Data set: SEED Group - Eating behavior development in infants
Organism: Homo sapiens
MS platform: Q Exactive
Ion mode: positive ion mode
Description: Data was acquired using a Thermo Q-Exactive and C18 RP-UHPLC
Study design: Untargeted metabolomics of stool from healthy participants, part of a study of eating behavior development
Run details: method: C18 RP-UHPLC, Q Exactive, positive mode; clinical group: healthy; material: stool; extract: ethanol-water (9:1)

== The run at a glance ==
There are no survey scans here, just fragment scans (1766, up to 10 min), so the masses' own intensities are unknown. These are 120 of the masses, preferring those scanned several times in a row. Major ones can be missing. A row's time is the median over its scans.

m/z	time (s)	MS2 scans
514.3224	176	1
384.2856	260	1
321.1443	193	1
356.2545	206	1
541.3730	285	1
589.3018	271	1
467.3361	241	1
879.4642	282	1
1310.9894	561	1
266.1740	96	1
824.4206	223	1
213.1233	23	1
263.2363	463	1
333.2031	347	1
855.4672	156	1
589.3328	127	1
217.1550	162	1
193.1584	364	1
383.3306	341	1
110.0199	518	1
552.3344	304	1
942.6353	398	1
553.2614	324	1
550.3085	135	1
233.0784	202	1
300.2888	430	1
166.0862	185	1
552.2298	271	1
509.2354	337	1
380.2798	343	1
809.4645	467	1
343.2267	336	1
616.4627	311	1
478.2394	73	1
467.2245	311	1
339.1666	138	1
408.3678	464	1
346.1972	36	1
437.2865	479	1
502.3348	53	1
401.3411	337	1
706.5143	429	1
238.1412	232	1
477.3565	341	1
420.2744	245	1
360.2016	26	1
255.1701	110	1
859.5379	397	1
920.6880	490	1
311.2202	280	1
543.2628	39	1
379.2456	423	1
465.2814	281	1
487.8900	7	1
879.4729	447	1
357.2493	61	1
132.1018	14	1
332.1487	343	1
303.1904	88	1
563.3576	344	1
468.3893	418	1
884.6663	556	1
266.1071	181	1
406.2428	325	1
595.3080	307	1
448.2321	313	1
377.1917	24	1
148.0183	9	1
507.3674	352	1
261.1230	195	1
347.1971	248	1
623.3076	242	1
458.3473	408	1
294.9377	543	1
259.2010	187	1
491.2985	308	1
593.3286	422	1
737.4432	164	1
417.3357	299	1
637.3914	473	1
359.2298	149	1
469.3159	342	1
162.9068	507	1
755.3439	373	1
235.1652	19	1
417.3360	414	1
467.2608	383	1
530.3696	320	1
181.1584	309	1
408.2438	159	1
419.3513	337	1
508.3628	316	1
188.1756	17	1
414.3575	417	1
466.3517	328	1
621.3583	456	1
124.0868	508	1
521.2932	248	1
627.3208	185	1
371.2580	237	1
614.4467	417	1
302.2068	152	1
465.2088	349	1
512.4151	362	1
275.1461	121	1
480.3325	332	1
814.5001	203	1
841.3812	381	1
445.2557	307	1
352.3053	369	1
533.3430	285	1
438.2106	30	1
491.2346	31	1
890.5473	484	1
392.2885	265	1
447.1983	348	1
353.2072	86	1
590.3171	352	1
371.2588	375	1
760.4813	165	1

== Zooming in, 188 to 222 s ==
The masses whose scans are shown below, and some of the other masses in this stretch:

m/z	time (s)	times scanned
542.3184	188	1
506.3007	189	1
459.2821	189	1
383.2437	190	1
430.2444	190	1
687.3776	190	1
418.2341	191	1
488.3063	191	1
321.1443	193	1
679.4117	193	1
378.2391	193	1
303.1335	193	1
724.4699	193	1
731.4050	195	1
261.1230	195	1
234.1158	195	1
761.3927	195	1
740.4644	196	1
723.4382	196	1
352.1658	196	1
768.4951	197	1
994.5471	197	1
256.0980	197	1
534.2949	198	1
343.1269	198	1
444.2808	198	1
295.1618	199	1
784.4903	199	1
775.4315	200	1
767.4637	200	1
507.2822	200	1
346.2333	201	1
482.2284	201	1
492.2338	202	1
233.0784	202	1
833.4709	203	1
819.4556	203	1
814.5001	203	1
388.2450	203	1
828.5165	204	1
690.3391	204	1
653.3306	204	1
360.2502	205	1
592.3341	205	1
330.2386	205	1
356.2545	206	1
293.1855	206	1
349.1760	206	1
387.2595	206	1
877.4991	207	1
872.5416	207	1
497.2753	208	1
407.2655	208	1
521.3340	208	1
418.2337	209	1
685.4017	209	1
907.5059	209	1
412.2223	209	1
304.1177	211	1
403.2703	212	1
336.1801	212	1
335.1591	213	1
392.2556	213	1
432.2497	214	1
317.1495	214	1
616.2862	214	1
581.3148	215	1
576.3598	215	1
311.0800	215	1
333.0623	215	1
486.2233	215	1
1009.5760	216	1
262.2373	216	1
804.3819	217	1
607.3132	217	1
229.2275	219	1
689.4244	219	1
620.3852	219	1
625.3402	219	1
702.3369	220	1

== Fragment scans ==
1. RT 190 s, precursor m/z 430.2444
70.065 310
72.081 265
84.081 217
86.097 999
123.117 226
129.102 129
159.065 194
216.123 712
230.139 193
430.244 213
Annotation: Tentatively COC(=O)CCC(=O)OCCN1C(C)(C)CC(OC(=O)CCC(=O)OC)CC1(C)C (C21H35NO8, [M+H]+). This scan alone may not settle the call.
Chance of each structure for C21H35NO8 [M+H]+:
- COC(=O)CCC(=O)OCCN1C(C)(C)CC(OC(=O)CCC(=O)OC)CC1(C)C 0.68
- something else 0.32
Peaks:
- 70.065: C4H8N+
- 72.081: C4H10N+
- 84.081: C5H10N+
- 86.097: C5H12N+
- 123.117: C9H15+
- 159.065: C7H11O4+
- 216.123: C10H18NO4+
- 230.139: C11H20NO4+
- 430.244: C21H36NO8+ (precursor)

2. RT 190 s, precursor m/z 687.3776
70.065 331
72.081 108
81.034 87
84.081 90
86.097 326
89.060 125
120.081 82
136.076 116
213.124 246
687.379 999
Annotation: Fragments with one fitting formula: 136.076 C8H10NO+, 120.081 C8H10N+, 89.060 C4H9O2+, 86.097 C5H12N+, 84.081 C5H10N+, 81.034 C5H5O+, 72.081 C4H10N+, 70.065 C4H8N+.

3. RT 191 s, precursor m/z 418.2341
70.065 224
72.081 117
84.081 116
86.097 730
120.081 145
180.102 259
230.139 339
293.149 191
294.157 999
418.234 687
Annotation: Best ion formula, uncertain: C22H32N3O5+. This scan alone may not settle the call.
Peaks:
- 70.065: C4H8N+
- 72.081: C4H10N+
- 84.081: C5H10N+
- 86.097: C5H12N+
- 120.081: C8H10N+
- 180.102: C10H14NO2+
- 230.139: C11H20NO4+
- 293.149: C15H21N2O4+
- 294.157: C15H22N2O4+•
- 418.234: C22H32N3O5+ (precursor)

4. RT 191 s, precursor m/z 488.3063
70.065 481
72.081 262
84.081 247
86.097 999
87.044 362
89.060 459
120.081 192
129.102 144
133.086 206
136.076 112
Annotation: The ion is C21H46NO11+. This scan alone may not settle the call.
Peaks:
- 87.044: C4H7O2+
- 89.060: C4H9O2+
- 133.086: C6H13O3+

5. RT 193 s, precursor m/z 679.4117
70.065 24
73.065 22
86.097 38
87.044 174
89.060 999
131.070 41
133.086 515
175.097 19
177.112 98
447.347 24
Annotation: [M+H]+ of C30H62O16, probably HO-PEG15-OH, OCCOCCOCCOCCOCCOCCOCCOCCOCCOCCOCCOCCOCCOCCOCCO. Class: Organooxygen compounds.
Chance of each structure for C30H62O16 [M+H]+:
- HO-PEG15-OH, OCCOCCOCCOCCOCCOCCOCCOCCOCCOCCOCCOCCOCCOCCOCCO 0.86
- something else 0.14
Peaks:
- 87.044: C4H7O2+
- 89.060: C4H9O2+ (piece *CCOCCO)
- 131.070: C6H11O3+
- 133.086: C6H13O3+ (piece *CCOCCOCCO)
- 177.112: C8H17O4+ (piece *CCOCCOCCOCCO)

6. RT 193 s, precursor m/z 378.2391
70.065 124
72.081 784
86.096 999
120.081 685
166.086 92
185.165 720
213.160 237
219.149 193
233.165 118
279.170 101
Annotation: Likely formula C20H31N3O4 ([M+H]+, ion C20H32N3O4+). Class: Polypeptides.
Chance of each structure for C20H31N3O4 [M+H]+:
- Val-Leu-Phe, CC(C)CC(NC(=O)C(N)C(C)C)C(=O)NC(Cc1ccccc1)C(=O)O 0.19
- Val-Ile-Phe, CCC(C)C(NC(=O)C(N)C(C)C)C(=O)NC(Cc1ccccc1)C(=O)O 0.08
- something else 0.73
Peaks:
- 70.065: C4H8N+
- 72.081: C4H10N+
- 86.096: C5H12N+
- 120.081: C8H10N+
- 166.086: C9H12NO2+
- 185.165: C10H21N2O+
- 213.160: C11H21N2O2+
- 219.149: C13H19N2O+
- 233.165: C14H21N2O+
- 279.170: C15H23N2O3+

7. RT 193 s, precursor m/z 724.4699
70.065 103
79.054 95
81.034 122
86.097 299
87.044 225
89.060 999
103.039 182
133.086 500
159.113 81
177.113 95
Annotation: Best ion formula, uncertain: C32H70NO16+.
Peaks:
- 79.054: C6H7+
- 81.034: C5H5O+
- 87.044: C4H7O2+
- 89.060: C4H9O2+
- 103.039: C4H7O3+
- 133.086: C6H13O3+
- 177.113: C8H17O4+

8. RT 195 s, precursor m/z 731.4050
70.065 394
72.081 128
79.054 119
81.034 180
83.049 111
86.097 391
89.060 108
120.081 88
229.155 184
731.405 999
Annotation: Fragments with one fitting formula: 120.081 C8H10N+, 89.060 C4H9O2+, 86.097 C5H12N+, 83.049 C5H7O+, 81.034 C5H5O+, 79.054 C6H7+, 72.081 C4H10N+, 70.065 C4H8N+.

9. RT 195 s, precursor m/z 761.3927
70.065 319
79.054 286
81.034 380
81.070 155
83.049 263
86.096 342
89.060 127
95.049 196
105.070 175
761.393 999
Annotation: Fragments with one fitting formula: 105.070 C8H9+, 95.049 C6H7O+, 89.060 C4H9O2+, 86.096 C5H12N+, 83.049 C5H7O+, 81.070 C6H9+, 81.034 C5H5O+, 79.054 C6H7+, 70.065 C4H8N+.

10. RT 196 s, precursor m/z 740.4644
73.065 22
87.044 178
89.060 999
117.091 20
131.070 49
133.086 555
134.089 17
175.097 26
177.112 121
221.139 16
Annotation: [M+NH4]+ of C32H66O17, probably HO-PEG16-OH, OCCOCCOCCOCCOCCOCCOCCOCCOCCOCCOCCOCCOCCOCCOCCOCCO. Class: Organooxygen compounds.
Chance of each structure for C32H66O17 [M+NH4]+:
- HO-PEG16-OH, OCCOCCOCCOCCOCCOCCOCCOCCOCCOCCOCCOCCOCCOCCOCCOCCO 0.84
- something else 0.16
Peaks:
- 87.044: C4H7O2+
- 89.060: C4H9O2+ (piece *CCOCCO)
- 131.070: C6H11O3+
- 133.086: C6H13O3+ (piece *CCOCCOCCO)
- 177.112: C8H17O4+ (piece *CCOCCOCCOCCO)

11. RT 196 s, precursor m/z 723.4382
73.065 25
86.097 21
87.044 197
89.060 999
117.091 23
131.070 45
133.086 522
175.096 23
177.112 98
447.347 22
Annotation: Appears at about the same time as scan 10, and together they fit one molecule, C32H66O17, as [M+NH4]+ there and [M+H]+ here. HO-PEG16-OH, OCCOCCOCCOCCOCCOCCOCCOCCOCCOCCOCCOCCOCCOCCOCCOCCO; C32H66O17, [M+H]+. No standard was run. Class: Organooxygen compounds.
Chance of each structure for C32H66O17 [M+H]+:
- HO-PEG16-OH, OCCOCCOCCOCCOCCOCCOCCOCCOCCOCCOCCOCCOCCOCCOCCOCCO 0.95
- something else 0.05
Peaks:
- 87.044: C4H7O2+
- 89.060: C4H9O2+ (piece *CCOCCO)
- 131.070: C6H11O3+
- 133.086: C6H13O3+ (piece *CCOCCOCCO)
- 177.112: C8H17O4+ (piece *CCOCCOCCOCCO)

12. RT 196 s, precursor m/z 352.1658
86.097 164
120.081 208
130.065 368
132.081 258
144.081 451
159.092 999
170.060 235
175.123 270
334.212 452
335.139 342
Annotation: [M+H]+ of C20H21N3O3; probably Trp-Phe, NC(Cc1c[nH]c2ccccc12)C(=O)NC(Cc1ccccc1)C(=O)O or a near isomer. Class: Carboxylic acids and derivatives.
Peaks:
- 86.097: C5H12N+
- 120.081: C8H10N+
- 130.065: C9H8N+
- 132.081: C9H10N+
- 144.081: C10H10N+
- 159.092: C10H11N2+
- 170.060: C11H8NO+
- 175.123: C11H15N2+
- 335.139: C20H19N2O3+

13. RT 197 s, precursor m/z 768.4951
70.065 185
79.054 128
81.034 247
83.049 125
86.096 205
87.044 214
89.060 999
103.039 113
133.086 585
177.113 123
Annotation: The ion is C34H74NO17+. Class: Organooxygen compounds. This scan alone may not settle the call.
Peaks:
- 79.054: C6H7+
- 81.034: C5H5O+
- 83.049: C5H7O+
- 87.044: C4H7O2+
- 89.060: C4H9O2+
- 103.039: C4H7O3+
- 133.086: C6H13O3+
- 177.113: C8H17O4+

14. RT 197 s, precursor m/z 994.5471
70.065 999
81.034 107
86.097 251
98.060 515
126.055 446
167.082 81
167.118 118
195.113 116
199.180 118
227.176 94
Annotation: Fragments with one fitting formula: 167.118 C9H15N2O+, 126.055 C6H8NO2+, 98.060 C5H8NO+, 86.097 C5H12N+, 81.034 C5H5O+, 70.065 C4H8N+.

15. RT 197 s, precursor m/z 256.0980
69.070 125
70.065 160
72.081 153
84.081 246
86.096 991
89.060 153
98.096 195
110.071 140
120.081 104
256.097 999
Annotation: Fragments with one fitting formula: 120.081 C8H10N+, 98.096 C6H12N+, 89.060 C4H9O2+, 86.096 C5H12N+, 84.081 C5H10N+, 72.081 C4H10N+, 70.065 C4H8N+, 69.070 C5H9+.

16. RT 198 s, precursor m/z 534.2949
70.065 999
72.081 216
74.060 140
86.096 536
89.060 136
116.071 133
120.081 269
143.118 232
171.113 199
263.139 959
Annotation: Fragments with one fitting formula: 143.118 C7H15N2O+, 120.081 C8H10N+, 116.071 C5H10NO2+, 89.060 C4H9O2+, 86.096 C5H12N+, 74.060 C3H8NO+, 72.081 C4H10N+, 70.065 C4H8N+.

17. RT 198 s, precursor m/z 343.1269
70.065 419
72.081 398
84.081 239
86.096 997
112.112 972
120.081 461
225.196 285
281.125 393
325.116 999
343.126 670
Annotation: Best ion formula, uncertain: C16H20N2NaO5+.
Peaks:
- 70.065: C4H8N+
- 72.081: C4H10N+
- 84.081: C5H10N+
- 86.096: C5H12N+
- 112.112: C7H14N+
- 120.081: C8H10N+
- 281.125: C15H18N2NaO2+
- 325.116: C16H18N2NaO4+
- 343.126: C16H20N2NaO5+ (precursor)

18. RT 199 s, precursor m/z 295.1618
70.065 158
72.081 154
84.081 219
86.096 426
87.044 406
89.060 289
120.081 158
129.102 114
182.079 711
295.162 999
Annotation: Fragments with one fitting formula: 89.060 C4H9O2+, 87.044 C4H7O2+, 86.096 C5H12N+, 84.081 C5H10N+, 72.081 C4H10N+, 70.065 C4H8N+.

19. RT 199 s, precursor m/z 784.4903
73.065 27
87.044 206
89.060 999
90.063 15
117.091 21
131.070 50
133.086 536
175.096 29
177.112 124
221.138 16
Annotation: [M+NH4]+ of C34H70O18, probably HO-PEG17-OH, OCCOCCOCCOCCOCCOCCOCCOCCOCCOCCOCCOCCOCCOCCOCCOCCOCCO. Class: Organooxygen compounds.
Chance of each structure for C34H70O18 [M+NH4]+:
- HO-PEG17-OH, OCCOCCOCCOCCOCCOCCOCCOCCOCCOCCOCCOCCOCCOCCOCCOCCOCCO 0.87
- something else 0.13
Peaks:
- 87.044: C4H7O2+
- 89.060: C4H9O2+ (piece *CCOCCO)
- 131.070: C6H11O3+
- 133.086: C6H13O3+ (piece *CCOCCOCCO)
- 177.112: C8H17O4+ (piece *CCOCCOCCOCCO)

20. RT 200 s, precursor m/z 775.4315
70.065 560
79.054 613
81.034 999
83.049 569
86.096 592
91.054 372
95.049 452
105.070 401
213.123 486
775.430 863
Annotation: Fragments with one fitting formula: 105.070 C8H9+, 95.049 C6H7O+, 91.054 C7H7+, 86.096 C5H12N+, 83.049 C5H7O+, 81.034 C5H5O+, 79.054 C6H7+, 70.065 C4H8N+.

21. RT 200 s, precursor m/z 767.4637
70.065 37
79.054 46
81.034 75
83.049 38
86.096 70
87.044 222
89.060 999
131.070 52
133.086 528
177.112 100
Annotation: Comes out with scan 19, and the two masses fit one molecule, C34H70O18, as [M+NH4]+ there and [M+H]+ here. [M+H]+ of C34H70O18, probably HO-PEG17-OH, OCCOCCOCCOCCOCCOCCOCCOCCOCCOCCOCCOCCOCCOCCOCCOCCOCCO. Class: Organooxygen compounds. This scan alone may not settle the call.
Chance of each structure for C34H70O18 [M+H]+:
- HO-PEG17-OH, OCCOCCOCCOCCOCCOCCOCCOCCOCCOCCOCCOCCOCCOCCOCCOCCOCCO 0.75
- something else 0.25
Peaks:
- 79.054: C6H7+
- 81.034: C5H5O+
- 87.044: C4H7O2+
- 89.060: C4H9O2+ (piece *CCOCCO)
- 131.070: C6H11O3+
- 133.086: C6H13O3+ (piece *CCOCCOCCO)
- 177.112: C8H17O4+ (piece *CCOCCOCCOCCO)

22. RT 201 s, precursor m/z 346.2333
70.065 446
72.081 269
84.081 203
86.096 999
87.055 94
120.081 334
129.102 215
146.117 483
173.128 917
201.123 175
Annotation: Likely formula C16H31N3O5 ([M+H]+, ion C16H32N3O5+).
Peaks:
- 70.065: C4H8N+
- 72.081: C4H10N+
- 84.081: C5H10N+
- 86.096: C5H12N+
- 87.055: C3H7N2O+
- 120.081: C8H10N+
- 129.102: C6H13N2O+
- 146.117: C7H16NO2+
- 173.128: C8H17N2O2+
- 201.123: C9H17N2O3+

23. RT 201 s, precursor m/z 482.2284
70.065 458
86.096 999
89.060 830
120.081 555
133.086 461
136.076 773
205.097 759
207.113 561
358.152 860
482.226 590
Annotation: Fragments with one fitting formula: 136.076 C8H10NO+, 120.081 C8H10N+, 89.060 C4H9O2+, 86.096 C5H12N+, 70.065 C4H8N+. Formula candidates: C26H32N3O6+ 0.49.

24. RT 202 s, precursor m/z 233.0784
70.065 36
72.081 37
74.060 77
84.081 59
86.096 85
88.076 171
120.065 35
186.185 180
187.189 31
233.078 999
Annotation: Fragments with one fitting formula: 120.065 C4H10NO3+, 88.076 C4H10NO+, 86.096 C5H12N+, 84.081 C5H10N+, 74.060 C3H8NO+, 72.081 C4H10N+, 70.065 C4H8N+.

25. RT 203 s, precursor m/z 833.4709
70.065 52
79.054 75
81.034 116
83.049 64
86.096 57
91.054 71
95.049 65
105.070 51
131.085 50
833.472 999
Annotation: Fragments with one fitting formula: 131.085 C10H11+, 105.070 C8H9+, 91.054 C7H7+, 86.096 C5H12N+, 83.049 C5H7O+, 81.034 C5H5O+, 79.054 C6H7+, 70.065 C4H8N+.

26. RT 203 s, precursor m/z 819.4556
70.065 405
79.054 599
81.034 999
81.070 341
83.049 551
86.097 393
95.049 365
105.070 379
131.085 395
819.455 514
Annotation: Fragments with one fitting formula: 131.085 C10H11+, 105.070 C8H9+, 86.097 C5H12N+, 83.049 C5H7O+, 81.070 C6H9+, 81.034 C5H5O+, 79.054 C6H7+, 70.065 C4H8N+.

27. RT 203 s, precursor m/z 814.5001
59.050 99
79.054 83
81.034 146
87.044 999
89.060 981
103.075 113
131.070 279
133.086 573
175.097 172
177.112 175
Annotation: Likely formula C35H72O19 ([M+NH4]+, ion C35H76NO19+). This scan alone may not settle the call.
Chance of each structure for C35H72O19 [M+NH4]+:
- OCCOCCOCCOCCOCCOCCOCCOCCOCCOCCOCCOCCOCCOCCOCCOCCOCC(O)CO (in silico) 0.06
- OCCOCCOCCOCCOCC(COCCOCCOCCO)(COCCOCCOCCOCCO)COCCOCCOCCOCCO 0.04
- something else 0.90
Peaks:
- 59.050: C3H7O+
- 79.054: C6H7+
- 81.034: C5H5O+
- 87.044: C4H7O2+
- 89.060: C4H9O2+
- 103.075: C5H11O2+
- 131.070: C6H11O3+
- 133.086: C6H13O3+
- 175.097: C8H15O4+
- 177.112: C8H17O4+

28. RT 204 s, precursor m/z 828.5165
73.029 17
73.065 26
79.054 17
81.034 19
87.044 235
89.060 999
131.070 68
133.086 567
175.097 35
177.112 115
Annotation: [M+NH4]+ of C36H74O19, probably OCCOCCOCCOCCOCCOCCOCCOCCOCCOCCOCCOCCOCCOCCOCCOCCOCCOCCO. Class: Organooxygen compounds.
Chance of each structure for C36H74O19 [M+NH4]+:
- OCCOCCOCCOCCOCCOCCOCCOCCOCCOCCOCCOCCOCCOCCOCCOCCOCCOCCO 0.70
- something else 0.30
Peaks:
- 87.044: C4H7O2+
- 89.060: C4H9O2+ (piece *CCOCCO)
- 131.070: C6H11O3+
- 133.086: C6H13O3+ (piece *CCOCCOCCO)
- 177.112: C8H17O4+ (piece *CCOCCOCCOCCO)

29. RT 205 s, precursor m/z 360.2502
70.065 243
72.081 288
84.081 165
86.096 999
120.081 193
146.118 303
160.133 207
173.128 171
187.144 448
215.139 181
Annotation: Likely formula C17H33N3O5 ([M+H]+, ion C17H34N3O5+). This scan alone may not settle the call.
Peaks:
- 70.065: C4H8N+
- 72.081: C4H10N+
- 84.081: C5H10N+
- 86.096: C5H12N+
- 120.081: C8H10N+
- 146.118: C7H16NO2+
- 160.133: C8H18NO2+
- 173.128: C8H17N2O2+
- 187.144: C9H19N2O2+
- 215.139: C10H19N2O3+

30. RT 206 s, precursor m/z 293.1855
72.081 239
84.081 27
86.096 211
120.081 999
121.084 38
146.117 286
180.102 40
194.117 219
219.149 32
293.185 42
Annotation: Likely formula C16H24N2O3 ([M+H]+, ion C16H25N2O3+). Class: Carboxylic acids and derivatives.
Chance of each structure for C16H24N2O3 [M+H]+:
- COC(=O)C(CC(C)C)NC(=O)C(N)Cc1ccccc1 0.46
- COC(=O)C(Cc1ccccc1)NC(=O)C(N)CC(C)C 0.07
- CCC(C)C(NC(=O)C(N)Cc1ccccc1)C(=O)OC (in silico) 0.03
- something else 0.44
Peaks:
- 72.081: C4H10N+
- 86.096: C5H12N+
- 120.081: C8H10N+
- 146.117: C7H16NO2+
- 194.117: C11H16NO2+
- 293.185: C16H25N2O3+ (precursor)

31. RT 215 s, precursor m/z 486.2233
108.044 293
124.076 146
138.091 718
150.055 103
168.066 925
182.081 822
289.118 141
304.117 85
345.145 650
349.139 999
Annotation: Fragments with one fitting formula: 168.066 C8H10NO3+, 138.091 C8H12NO+, 124.076 C7H10NO+. Formula candidates: C25H32N3O7+ 0.21.

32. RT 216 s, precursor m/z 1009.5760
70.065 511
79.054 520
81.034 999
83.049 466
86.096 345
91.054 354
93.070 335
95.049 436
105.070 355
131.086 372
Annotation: Fragments with one fitting formula: 131.086 C10H11+, 105.070 C8H9+, 95.049 C6H7O+, 93.070 C7H9+, 91.054 C7H7+, 86.096 C5H12N+, 83.049 C5H7O+, 81.034 C5H5O+, 79.054 C6H7+, 70.065 C4H8N+.

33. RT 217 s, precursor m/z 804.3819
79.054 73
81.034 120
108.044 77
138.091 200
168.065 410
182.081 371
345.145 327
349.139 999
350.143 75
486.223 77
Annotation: Fragments with one fitting formula: 138.091 C8H12NO+, 108.044 C6H6NO+, 81.034 C5H5O+, 79.054 C6H7+.

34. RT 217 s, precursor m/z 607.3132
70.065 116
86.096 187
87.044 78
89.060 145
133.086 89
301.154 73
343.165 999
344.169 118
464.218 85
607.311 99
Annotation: Best ion formula, uncertain: C33H43N4O7+.
Peaks:
- 70.065: C4H8N+
- 86.096: C5H12N+
- 87.044: C4H7O2+
- 301.154: C17H21N2O3+
- 343.165: C19H23N2O4+
- 464.218: C26H30N3O5+
- 607.311: C33H43N4O7+ (precursor)

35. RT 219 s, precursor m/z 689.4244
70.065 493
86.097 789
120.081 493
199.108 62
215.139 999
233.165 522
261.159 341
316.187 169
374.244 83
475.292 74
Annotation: Fragments with one fitting formula: 120.081 C8H10N+, 86.097 C5H12N+, 70.065 C4H8N+.

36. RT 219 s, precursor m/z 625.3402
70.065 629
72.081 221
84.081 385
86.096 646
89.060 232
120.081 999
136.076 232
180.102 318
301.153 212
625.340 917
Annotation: Fragments with one fitting formula: 136.076 C8H10NO+, 120.081 C8H10N+, 89.060 C4H9O2+, 86.096 C5H12N+, 84.081 C5H10N+, 72.081 C4H10N+, 70.065 C4H8N+.

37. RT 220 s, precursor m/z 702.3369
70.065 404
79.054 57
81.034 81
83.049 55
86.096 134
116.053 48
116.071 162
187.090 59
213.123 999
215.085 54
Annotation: Fragments with one fitting formula: 116.071 C5H10NO2+, 86.096 C5H12N+, 83.049 C5H7O+, 81.034 C5H5O+, 79.054 C6H7+, 70.065 C4H8N+. Formula candidates: C40H52N3O4S2+ 0.21.

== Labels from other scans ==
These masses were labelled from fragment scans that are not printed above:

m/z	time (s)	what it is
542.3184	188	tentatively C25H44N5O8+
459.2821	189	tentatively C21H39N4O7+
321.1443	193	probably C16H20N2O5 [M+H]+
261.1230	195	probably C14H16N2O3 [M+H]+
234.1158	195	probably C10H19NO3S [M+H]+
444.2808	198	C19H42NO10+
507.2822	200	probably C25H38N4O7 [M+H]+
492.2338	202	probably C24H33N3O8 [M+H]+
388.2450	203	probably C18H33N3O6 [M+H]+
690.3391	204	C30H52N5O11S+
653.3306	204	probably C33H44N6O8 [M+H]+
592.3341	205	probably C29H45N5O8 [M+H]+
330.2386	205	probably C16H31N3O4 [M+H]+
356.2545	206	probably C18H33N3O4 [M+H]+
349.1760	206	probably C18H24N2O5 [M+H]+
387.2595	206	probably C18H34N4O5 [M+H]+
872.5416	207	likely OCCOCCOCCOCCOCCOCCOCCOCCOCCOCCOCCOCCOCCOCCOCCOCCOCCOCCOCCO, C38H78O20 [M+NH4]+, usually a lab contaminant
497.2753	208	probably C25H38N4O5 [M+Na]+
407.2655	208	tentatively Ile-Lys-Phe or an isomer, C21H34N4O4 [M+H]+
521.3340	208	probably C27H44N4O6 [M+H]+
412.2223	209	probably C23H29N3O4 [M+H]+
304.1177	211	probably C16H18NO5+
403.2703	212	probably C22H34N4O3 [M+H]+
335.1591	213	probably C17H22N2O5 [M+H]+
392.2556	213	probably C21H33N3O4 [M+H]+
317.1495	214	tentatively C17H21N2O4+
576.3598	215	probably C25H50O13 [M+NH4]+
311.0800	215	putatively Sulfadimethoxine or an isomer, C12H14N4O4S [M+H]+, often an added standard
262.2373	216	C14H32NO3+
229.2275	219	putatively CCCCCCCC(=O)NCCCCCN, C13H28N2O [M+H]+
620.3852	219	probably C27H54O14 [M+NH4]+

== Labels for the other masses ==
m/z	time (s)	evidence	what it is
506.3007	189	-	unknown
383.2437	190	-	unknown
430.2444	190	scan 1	tentatively COC(=O)CCC(=O)OCCN1C(C)(C)CC(OC(=O)CCC(=O)OC)CC1(C)C, C21H35NO8 [M+H]+, usually a lab contaminant
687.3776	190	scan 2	unknown
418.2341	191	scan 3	tentatively C22H32N3O5+
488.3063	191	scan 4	probably C21H46NO11+
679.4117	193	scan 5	likely HO-PEG15-OH, C30H62O16 [M+H]+, usually a lab contaminant
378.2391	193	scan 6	probably C20H31N3O4 [M+H]+
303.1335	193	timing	probably [M+H-H2O]+ of the molecule that gives 321.1443 (C16H20N2O5)
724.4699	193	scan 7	tentatively C32H70NO16+
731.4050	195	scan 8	unknown
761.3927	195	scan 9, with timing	probably [M+K]+ of the molecule that gives 723.4382 (HO-PEG16-OH), usually a lab contaminant
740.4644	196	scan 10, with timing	probably [M+NH4]+ of the molecule that gives 723.4382 (HO-PEG16-OH), usually a lab contaminant
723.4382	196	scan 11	HO-PEG16-OH, C32H66O17 [M+H]+, usually a lab contaminant
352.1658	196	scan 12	likely Trp-Phe or an isomer, C20H21N3O3 [M+H]+
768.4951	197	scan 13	probably C34H74NO17+
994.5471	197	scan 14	unknown
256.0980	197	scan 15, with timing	probably [M+Na]+ of the molecule that gives 234.1158 (C10H19NO3S)
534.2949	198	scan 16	unknown
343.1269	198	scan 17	tentatively C16H20N2NaO5+
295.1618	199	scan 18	unknown
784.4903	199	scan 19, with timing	probably [M+NH4]+ of the molecule that gives 767.4637 (likely HO-PEG17-OH), usually a lab contaminant
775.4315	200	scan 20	unknown
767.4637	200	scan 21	likely HO-PEG17-OH, C34H70O18 [M+H]+, usually a lab contaminant
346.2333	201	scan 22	probably C16H31N3O5 [M+H]+
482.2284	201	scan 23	unknown
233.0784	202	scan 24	unknown
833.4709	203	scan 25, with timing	probably [M+Na]+ of the molecule that gives 828.5165 (C36H74O19), usually a lab contaminant
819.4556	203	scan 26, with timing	probably [M+Na]+ of the molecule that gives 814.5001 (C35H72O19)
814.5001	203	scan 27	probably C35H72O19 [M+NH4]+
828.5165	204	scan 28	likely OCCOCCOCCOCCOCCOCCOCCOCCOCCOCCOCCOCCOCCOCCOCCOCCOCCOCCO, C36H74O19 [M+NH4]+, usually a lab contaminant
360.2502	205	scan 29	probably C17H33N3O5 [M+H]+
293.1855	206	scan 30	probably C16H24N2O3 [M+H]+
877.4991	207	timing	probably [M+Na]+ of the molecule that gives 872.5416 (C38H78O20), usually a lab contaminant
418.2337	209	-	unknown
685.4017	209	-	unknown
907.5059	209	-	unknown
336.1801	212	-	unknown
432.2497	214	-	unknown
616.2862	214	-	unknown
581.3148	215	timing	probably [M+Na]+ of the molecule that gives 576.3598 (C25H50O13)
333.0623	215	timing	probably [M+Na]+ of the molecule that gives 311.0800 (putatively Sulfadimethoxine or an isomer), often an added standard
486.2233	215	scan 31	unknown
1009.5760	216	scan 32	unknown
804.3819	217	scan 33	unknown
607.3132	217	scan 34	tentatively C33H43N4O7+
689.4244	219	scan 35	unknown
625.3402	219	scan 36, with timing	probably [M+Na]+ of the molecule that gives 620.3852 (C27H54O14)
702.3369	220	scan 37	unknown

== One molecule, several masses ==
- At 193 s, 2 masses probably come from one molecule, C16H20N2O5: 321.1443 [M+H]+ and 303.1335 [M+H-H2O]+.
- At 195 s, 2 masses probably come from one molecule, C10H19NO3S: 234.1158 [M+H]+ and 256.0980 [M+Na]+.
- At 196 s, 3 masses probably come from one molecule, HO-PEG16-OH (C32H66O17), usually a lab contaminant: 723.4382 [M+H]+, 740.4644 [M+NH4]+ and 761.3927 [M+K]+.
- At 200 s, 2 masses probably come from one molecule, likely HO-PEG17-OH (C34H70O18), usually a lab contaminant: 767.4637 [M+H]+ and 784.4903 [M+NH4]+.
- At 203 s, 2 masses probably come from one molecule, C35H72O19: 814.5001 [M+NH4]+ and 819.4556 [M+Na]+.
- At 204 s, 2 masses probably come from one molecule, likely OCCOCCOCCOCCOCCOCCOCCOCCOCCOCCOCCOCCOCCOCCOCCOCCOCCOCCO (C36H74O19), usually a lab contaminant: 828.5165 [M+NH4]+ and 833.4709 [M+Na]+.
- At 207 s, 2 masses probably come from one molecule, likely OCCOCCOCCOCCOCCOCCOCCOCCOCCOCCOCCOCCOCCOCCOCCOCCOCCOCCOCCO (C38H78O20), usually a lab contaminant: 872.5416 [M+NH4]+ and 877.4991 [M+Na]+.
- At 215 s, 2 masses probably come from one molecule, C25H50O13: 576.3598 [M+NH4]+ and 581.3148 [M+Na]+.
- At 215 s, 2 masses probably come from one molecule, putatively Sulfadimethoxine or an isomer (C12H14N4O4S), often an added standard: 311.0800 [M+H]+ and 333.0623 [M+Na]+.
- At 219 s, 2 masses probably come from one molecule, C27H54O14: 620.3852 [M+NH4]+ and 625.3402 [M+Na]+.